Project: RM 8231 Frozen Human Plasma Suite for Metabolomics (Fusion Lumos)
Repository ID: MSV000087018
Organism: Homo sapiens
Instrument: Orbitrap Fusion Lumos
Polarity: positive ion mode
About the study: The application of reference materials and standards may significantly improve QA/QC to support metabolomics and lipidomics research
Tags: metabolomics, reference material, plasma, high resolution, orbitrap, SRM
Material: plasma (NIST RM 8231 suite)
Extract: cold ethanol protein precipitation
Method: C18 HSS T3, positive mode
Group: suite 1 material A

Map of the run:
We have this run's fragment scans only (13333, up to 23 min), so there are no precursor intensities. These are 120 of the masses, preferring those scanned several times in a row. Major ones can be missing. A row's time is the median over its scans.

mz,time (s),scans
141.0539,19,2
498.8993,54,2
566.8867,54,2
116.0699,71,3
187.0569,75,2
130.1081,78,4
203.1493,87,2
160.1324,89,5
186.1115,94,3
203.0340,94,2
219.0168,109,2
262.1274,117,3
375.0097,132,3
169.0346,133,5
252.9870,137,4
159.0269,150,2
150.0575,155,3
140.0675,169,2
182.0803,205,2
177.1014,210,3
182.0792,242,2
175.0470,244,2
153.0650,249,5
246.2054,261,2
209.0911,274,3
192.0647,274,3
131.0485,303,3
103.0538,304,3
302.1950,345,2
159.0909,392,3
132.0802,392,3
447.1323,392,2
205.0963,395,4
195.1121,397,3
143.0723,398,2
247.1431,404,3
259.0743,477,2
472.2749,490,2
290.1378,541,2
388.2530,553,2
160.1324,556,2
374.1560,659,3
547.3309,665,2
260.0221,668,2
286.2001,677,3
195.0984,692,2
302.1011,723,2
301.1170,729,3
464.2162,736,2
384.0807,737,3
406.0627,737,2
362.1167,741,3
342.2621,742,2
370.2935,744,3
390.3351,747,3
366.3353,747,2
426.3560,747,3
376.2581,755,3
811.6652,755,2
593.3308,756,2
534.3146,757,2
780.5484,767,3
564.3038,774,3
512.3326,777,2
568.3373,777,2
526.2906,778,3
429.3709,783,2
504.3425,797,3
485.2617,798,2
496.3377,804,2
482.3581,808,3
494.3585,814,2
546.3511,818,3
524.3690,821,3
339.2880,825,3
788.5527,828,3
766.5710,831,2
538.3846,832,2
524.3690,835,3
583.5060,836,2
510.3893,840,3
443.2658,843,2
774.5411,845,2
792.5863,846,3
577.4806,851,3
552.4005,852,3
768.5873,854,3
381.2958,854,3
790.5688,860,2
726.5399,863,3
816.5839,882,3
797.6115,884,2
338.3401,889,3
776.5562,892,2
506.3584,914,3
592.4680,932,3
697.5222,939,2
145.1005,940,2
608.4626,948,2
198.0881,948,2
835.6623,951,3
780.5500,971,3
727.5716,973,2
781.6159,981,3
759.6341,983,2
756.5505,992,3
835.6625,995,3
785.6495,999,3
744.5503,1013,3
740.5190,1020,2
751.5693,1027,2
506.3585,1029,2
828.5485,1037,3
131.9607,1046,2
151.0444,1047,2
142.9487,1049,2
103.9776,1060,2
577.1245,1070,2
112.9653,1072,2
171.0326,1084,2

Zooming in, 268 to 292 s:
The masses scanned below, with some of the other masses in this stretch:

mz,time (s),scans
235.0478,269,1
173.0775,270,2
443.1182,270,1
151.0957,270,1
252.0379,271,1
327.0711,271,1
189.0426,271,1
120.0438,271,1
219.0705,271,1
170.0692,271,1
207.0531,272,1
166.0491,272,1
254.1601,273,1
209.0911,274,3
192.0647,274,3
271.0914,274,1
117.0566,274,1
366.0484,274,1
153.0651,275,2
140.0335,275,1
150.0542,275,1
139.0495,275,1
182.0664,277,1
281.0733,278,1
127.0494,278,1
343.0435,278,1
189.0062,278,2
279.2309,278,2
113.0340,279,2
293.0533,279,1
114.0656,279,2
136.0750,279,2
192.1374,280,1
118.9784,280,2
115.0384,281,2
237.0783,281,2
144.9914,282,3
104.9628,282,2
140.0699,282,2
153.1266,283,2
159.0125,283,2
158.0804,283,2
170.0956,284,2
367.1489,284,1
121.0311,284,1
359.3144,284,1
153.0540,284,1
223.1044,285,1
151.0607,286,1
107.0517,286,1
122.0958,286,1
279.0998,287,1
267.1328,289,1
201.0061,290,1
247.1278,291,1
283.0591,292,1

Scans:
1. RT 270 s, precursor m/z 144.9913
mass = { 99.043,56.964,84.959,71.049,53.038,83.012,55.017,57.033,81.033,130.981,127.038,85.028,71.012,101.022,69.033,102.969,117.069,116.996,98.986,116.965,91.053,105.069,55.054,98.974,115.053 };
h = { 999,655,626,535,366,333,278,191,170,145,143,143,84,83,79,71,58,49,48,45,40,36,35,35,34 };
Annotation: Small ions: 83.012 C4H3O2+, 71.012 C3H3O2+. No formula scored well. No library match.

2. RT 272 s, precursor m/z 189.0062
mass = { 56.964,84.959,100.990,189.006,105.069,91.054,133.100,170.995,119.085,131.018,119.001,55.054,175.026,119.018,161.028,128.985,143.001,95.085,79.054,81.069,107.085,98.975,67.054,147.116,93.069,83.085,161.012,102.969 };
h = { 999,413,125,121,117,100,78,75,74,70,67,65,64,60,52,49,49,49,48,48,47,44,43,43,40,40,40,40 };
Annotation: Likely calcium adduct ion: CaC5H9O5+. A better scan would help confirm this.

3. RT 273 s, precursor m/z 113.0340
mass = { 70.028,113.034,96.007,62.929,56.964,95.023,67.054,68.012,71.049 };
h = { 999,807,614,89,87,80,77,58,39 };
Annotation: Tentatively Uracil, O=c1cc[nH]c(=O)[nH]1 (C4H4N2O2, [M+H]+). Class: Diazines.
Possible structures for C4H4N2O2 [M+H]+ (probability):
  Uracil, O=c1cc[nH]c(=O)[nH]1 0.61
  other 0.39
Peak assignments:
  113.034 precursor
  96.007 C4H2NO2+ (loss of NH3)
  95.023 C4H3N2O+ (loss of H2O)
  70.028 C3H4NO+ (loss of HNCO)
  68.012 C3H2NO+ (loss of CH3NO)

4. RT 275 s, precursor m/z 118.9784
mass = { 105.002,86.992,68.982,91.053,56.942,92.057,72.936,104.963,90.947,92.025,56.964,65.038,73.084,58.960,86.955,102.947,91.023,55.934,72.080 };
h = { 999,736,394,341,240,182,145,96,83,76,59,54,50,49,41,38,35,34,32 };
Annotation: Likely iron adduct ion: FeC2H7O2+. A better scan would help confirm this.

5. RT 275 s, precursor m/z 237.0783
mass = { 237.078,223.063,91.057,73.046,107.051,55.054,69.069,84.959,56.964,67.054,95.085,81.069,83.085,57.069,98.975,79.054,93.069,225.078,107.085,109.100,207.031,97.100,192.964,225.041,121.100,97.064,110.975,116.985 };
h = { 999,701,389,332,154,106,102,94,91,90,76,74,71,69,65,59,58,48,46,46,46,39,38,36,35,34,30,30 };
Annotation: Likely siloxane background ion.

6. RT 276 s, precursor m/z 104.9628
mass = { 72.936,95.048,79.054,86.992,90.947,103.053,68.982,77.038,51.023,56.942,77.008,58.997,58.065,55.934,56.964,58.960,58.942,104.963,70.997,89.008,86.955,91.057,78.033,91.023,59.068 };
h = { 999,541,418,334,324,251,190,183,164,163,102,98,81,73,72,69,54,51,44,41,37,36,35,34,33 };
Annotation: Mass differences fit CH4O to 72.936. No formula scored well. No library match.

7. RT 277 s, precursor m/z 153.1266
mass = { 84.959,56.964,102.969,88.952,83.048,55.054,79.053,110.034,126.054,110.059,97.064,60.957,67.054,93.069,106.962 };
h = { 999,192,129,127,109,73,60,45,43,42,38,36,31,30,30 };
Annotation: Ion C10H17O+, likely [M+H]+ of C10H16O; structure open. Some main peaks are unassigned, so the spectrum may be mixed.

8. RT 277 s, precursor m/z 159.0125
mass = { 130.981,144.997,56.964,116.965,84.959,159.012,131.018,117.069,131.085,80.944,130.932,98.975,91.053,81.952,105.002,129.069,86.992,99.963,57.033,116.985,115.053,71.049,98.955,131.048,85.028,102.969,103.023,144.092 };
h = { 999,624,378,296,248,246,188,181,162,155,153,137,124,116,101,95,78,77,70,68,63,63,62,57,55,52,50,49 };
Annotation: Mass differences fit CO to 131.018, C2H4 to 130.981, C3H6 to 116.965. Small ions: 57.033 C3H5O+. No formula scored well. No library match.

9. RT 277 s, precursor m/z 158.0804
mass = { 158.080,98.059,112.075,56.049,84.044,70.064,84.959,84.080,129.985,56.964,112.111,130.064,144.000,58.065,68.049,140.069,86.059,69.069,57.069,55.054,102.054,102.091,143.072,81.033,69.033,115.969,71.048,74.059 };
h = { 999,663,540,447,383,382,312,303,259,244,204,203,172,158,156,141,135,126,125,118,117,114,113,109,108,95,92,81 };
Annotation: Best ion formula, uncertain: C7H12NO3+.
Possible structures for C7H11NO3 [M+H]+ (probability):
  N-acetylproline, CC(=O)N1CCCC1C(=O)O 0.21
  other 0.79
Peak assignments:
  158.080 precursor
  140.069 C7H10NO2+ (loss of H2O)
  112.075 C6H10NO+ (loss of CH2O2)
  102.091 C5H12NO+ (loss of C2O2)
  102.054 C4H8NO2+ (loss of C3H4O)
  98.059 C5H8NO+ (loss of C2H4O2)
  86.059 C4H8NO+ (loss of C3H4O2)
  84.080 C5H10N+ (loss of C2H2O3)
  84.044 C4H6NO+ (loss of C3H6O2)
  81.033 C5H5O+ (loss of C2H7NO2)
  74.059 C3H8NO+ (loss of C4H4O2)
  71.048 C4H7O+ (loss of C3H5NO2)
  70.064 C4H8N+ (loss of C3H4O3)
  69.069 C5H9+ (loss of C2H3NO3)
  69.033 C4H5O+ (loss of C3H7NO2)
  68.049 C4H6N+ (loss of C3H6O3)
  58.065 C3H8N+
  57.069 C4H9+
  56.049 C3H6N+
  55.054 C4H7+

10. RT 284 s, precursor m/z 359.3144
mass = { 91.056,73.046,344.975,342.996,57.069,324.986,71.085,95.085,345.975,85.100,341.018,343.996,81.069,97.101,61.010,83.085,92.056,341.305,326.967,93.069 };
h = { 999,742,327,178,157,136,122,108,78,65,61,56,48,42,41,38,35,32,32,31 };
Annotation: Composition C21H43O4+; not identified further. Some main peaks are unassigned, so the spectrum may be mixed.

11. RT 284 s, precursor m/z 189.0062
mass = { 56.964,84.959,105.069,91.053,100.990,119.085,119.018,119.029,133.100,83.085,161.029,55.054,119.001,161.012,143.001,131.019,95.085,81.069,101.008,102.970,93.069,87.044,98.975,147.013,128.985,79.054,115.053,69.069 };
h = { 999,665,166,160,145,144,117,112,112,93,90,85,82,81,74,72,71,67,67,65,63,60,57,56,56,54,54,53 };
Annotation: Mass differences fit C5H8O4 to 56.964. No formula scored well. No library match.

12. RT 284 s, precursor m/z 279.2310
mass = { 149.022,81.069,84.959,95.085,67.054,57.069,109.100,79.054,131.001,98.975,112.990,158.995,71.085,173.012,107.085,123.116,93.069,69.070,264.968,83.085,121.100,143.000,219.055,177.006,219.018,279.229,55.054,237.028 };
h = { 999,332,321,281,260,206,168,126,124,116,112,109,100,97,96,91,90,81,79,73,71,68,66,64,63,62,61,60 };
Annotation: Best ion formula, uncertain: C18H31O2+. Some main peaks are unassigned, so the spectrum may be mixed.

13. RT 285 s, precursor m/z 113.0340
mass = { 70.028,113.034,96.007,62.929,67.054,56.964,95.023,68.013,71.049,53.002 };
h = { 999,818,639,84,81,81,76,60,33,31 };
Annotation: Tentatively Uracil, O=c1cc[nH]c(=O)[nH]1 (C4H4N2O2, [M+H]+).
Possible structures for C4H4N2O2 [M+H]+ (probability):
  Uracil, O=c1cc[nH]c(=O)[nH]1 0.61
  other 0.39
Peak assignments:
  113.034 precursor
  96.007 C4H2NO2+ (loss of NH3)
  95.023 C4H3N2O+ (loss of H2O)
  70.028 C3H4NO+ (loss of HNCO)
  68.013 C3H2NO+ (loss of CH3NO)

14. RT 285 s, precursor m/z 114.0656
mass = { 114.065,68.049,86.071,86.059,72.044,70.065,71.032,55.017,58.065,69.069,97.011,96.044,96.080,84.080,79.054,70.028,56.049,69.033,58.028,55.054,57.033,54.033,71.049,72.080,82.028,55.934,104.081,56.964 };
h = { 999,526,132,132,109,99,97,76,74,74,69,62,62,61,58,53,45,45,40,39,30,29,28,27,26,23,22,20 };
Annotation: Ion C4H8N3O+, likely [M+H]+ of C4H7N3O; structure open.

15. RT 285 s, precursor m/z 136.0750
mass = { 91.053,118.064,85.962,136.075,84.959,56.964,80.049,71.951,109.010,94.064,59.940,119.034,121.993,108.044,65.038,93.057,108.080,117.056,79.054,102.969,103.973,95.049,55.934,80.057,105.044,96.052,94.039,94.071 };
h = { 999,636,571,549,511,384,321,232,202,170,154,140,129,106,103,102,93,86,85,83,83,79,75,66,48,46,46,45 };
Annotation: Composition C8H10NO+; not identified further. A better scan would help confirm this.

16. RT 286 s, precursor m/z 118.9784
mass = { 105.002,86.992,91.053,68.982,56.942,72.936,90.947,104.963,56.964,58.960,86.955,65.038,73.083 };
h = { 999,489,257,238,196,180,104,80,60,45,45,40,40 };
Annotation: Likely iron adduct ion: FeC2H7O2+. A better scan would help confirm this.

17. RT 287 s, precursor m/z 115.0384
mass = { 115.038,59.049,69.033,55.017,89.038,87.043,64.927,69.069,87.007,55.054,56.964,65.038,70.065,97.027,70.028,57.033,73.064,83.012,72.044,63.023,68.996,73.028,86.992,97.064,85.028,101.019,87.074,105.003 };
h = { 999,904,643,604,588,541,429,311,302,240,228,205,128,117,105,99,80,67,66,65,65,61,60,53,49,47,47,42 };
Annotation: Mass differences fit CO to 87.043, C2H4 to 87.007, CH2O2 to 69.033, C2H4O2 to 55.017. Small ions: 97.027 C5H5O2+, 87.043 C4H7O2+, 87.007 C3H3O3+, 85.028 C4H5O2+, 83.012 C4H3O2+, 73.028 C3H5O2+, 70.028 C3H4NO+, 69.033 C4H5O+, 65.038 C5H5+, 63.023 C5H3+, 59.049 C3H7O+, 57.033 C3H5O+, 55.054 C4H7+, 55.017 C3H3O+. No formula scored well. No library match.

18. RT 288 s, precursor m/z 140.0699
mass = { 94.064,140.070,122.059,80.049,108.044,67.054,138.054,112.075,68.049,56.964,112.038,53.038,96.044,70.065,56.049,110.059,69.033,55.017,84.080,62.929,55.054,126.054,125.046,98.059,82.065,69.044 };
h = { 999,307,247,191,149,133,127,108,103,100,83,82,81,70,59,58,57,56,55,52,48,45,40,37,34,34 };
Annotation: Composition C7H10NO2+; not identified further.
Possible structures (probability):
  deferiprone, Cc1c(O)c(=O)ccn1C as [M+H]+ 0.07
  5-(hydroxymethyl)-1-methylpyrrole-2-carbaldehyde, Cn1c(C=O)ccc1CO as [M+H]+ 0.06
  1,4-dimethylpyridin-1-ium-2,3-diol, Cc1cc[n+](C)c(O)c1O as [M+H]+ 0.03
  other 0.84
Peak assignments:
  140.070 precursor
  126.054 C6H8NO2+ (loss of CH2)
  122.059 C7H8NO+ (loss of H2O)
  112.075 C6H10NO+ (loss of CO)
  112.038 C5H6NO2+ (loss of C2H4)
  110.059 C6H8NO+ (loss of CH2O)
  108.044 C6H6NO+ (loss of CH4O)
  96.044 C5H6NO+ (loss of C2H4O)
  94.064 C6H8N+ (loss of CH2O2)
  84.080 C5H10N+ (loss of C2O2)
  80.049 C5H6N+ (loss of C2H4O2)
  70.065 C4H8N+ (loss of C3H2O2)
  69.033 C4H5O+ (loss of C3H5NO)
  68.049 C4H6N+ (loss of C3H4O2)
  67.054 C5H7+ (loss of C2H3NO2)
  56.049 C3H6N+ (loss of C4H4O2)
  55.054 C4H7+ (loss of C3H3NO2)
  55.017 C3H3O+ (loss of C4H7NO)
  53.038 C4H5+ (loss of C3H5NO2)

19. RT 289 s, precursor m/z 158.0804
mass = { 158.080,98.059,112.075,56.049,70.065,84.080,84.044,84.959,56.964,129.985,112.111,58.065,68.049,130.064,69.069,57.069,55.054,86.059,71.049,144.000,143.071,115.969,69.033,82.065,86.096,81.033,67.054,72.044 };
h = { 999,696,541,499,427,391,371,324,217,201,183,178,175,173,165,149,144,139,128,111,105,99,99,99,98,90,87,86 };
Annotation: Best ion formula, uncertain: C7H12NO3+.
Possible structures for C7H11NO3 [M+H]+ (probability):
  N-acetylproline, CC(=O)N1CCCC1C(=O)O 0.21
  other 0.79
Peak assignments:
  158.080 precursor
  112.075 C6H10NO+ (loss of CH2O2)
  98.059 C5H8NO+ (loss of C2H4O2)
  86.096 C5H12N+ (loss of C2O3)
  86.059 C4H8NO+ (loss of C3H4O2)
  84.080 C5H10N+ (loss of C2H2O3)
  84.044 C4H6NO+ (loss of C3H6O2)
  82.065 C5H8N+ (loss of C2H4O3)
  81.033 C5H5O+ (loss of C2H7NO2)
  72.044 C3H6NO+ (loss of C4H6O2)
  71.049 C4H7O+ (loss of C3H5NO2)
  70.065 C4H8N+ (loss of C3H4O3)
  69.069 C5H9+ (loss of C2H3NO3)
  69.033 C4H5O+ (loss of C3H7NO2)
  68.049 C4H6N+ (loss of C3H6O3)
  67.054 C5H7+ (loss of C2H5NO3)
  58.065 C3H8N+
  57.069 C4H9+
  56.049 C3H6N+
  55.054 C4H7+

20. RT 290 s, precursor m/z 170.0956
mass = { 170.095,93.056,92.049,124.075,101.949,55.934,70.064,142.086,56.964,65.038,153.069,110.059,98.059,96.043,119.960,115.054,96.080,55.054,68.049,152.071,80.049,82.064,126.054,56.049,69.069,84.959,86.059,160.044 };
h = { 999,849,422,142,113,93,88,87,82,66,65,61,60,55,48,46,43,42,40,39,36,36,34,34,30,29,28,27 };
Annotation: Composition C12H12N+; not identified further. Class: Benzene and substituted derivatives.
Peak assignments:
  170.095 precursor
  153.069 C12H9+ (loss of NH3)
  115.054 C9H7+ (loss of C3H5N)
  93.056 C6H7N+•
  92.049 C6H6N+ (loss of C6H6)
  82.064 C5H8N+ (loss of C7H4)
  80.049 C5H6N+ (loss of C7H6)
  70.064 C4H8N+
  68.049 C4H6N+
  65.038 C5H5+
  56.049 C3H6N+
  55.054 C4H7+

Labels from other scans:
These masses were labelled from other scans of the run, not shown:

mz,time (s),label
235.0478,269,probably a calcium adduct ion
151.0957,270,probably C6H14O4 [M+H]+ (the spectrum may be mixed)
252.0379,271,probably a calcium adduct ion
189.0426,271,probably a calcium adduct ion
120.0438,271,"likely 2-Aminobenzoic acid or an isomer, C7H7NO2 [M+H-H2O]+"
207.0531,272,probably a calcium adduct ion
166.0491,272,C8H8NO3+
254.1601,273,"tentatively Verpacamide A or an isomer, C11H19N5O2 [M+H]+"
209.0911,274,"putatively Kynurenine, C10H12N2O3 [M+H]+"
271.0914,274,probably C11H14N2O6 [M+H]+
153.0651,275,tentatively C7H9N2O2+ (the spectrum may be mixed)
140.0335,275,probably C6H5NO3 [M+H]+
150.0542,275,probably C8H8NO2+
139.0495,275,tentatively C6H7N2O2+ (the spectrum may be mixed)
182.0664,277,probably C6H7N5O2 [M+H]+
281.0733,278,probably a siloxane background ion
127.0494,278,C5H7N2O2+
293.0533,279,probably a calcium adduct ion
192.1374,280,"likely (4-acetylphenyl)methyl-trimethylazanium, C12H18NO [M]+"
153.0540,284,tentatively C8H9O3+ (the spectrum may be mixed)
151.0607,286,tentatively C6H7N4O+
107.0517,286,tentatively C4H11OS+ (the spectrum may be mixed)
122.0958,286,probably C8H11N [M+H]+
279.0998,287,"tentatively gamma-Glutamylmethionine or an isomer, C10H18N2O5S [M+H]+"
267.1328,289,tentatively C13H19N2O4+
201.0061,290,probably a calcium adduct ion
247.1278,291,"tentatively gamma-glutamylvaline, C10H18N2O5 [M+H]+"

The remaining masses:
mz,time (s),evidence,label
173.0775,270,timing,probably [M+Na]+ of the molecule that gives 151.0957 (C6H14O4)
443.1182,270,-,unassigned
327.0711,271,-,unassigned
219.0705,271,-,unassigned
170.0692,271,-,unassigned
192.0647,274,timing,probably [M+H-NH3]+ of the molecule that gives 209.0911 (putatively Kynurenine)
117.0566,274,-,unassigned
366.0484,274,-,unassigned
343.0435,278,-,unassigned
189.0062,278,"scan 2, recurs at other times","probably a calcium adduct ion (perhaps background, or a peak's tail)"
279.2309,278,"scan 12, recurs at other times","tentatively C18H31O2+ (the spectrum may be mixed) (perhaps background, or a peak's tail)"
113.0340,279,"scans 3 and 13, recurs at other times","tentatively Uracil, C4H4N2O2 [M+H]+ (perhaps background, or a peak's tail)"
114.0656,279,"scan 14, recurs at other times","probably C4H7N3O [M+H]+ (perhaps background, or a peak's tail)"
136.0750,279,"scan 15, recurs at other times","probably C8H10NO+ (perhaps background, or a peak's tail)"
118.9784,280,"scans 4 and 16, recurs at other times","probably an iron adduct ion (perhaps background, or a peak's tail)"
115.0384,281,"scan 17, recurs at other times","unassigned (perhaps background, or a peak's tail)"
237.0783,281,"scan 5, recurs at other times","probably a siloxane background ion (perhaps background, or a peak's tail)"
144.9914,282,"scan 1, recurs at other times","unassigned (perhaps background, or a peak's tail)"
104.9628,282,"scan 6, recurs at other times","unassigned (perhaps background, or a peak's tail)"
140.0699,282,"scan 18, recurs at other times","C7H10NO2+ (perhaps background, or a peak's tail)"
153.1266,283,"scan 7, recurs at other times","probably C10H16O [M+H]+ (the spectrum may be mixed) (perhaps background, or a peak's tail)"
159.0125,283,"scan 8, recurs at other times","unassigned (perhaps background, or a peak's tail)"
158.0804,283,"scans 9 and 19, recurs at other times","tentatively C7H12NO3+ (perhaps background, or a peak's tail)"
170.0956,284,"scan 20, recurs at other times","C12H12N+ (perhaps background, or a peak's tail)"
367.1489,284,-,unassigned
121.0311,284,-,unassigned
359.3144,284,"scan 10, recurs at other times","probably C21H43O4+ (the spectrum may be mixed) (perhaps background, or a peak's tail)"
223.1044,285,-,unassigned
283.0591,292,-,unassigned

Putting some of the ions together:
- At 270 s, 2 masses probably come from one molecule, C6H14O4: 151.0957 [M+H]+ and 173.0775 [M+Na]+.
- At 274 s, 2 masses probably come from one molecule, putatively Kynurenine (C10H12N2O3): 209.0911 [M+H]+ and 192.0647 [M+H-NH3]+.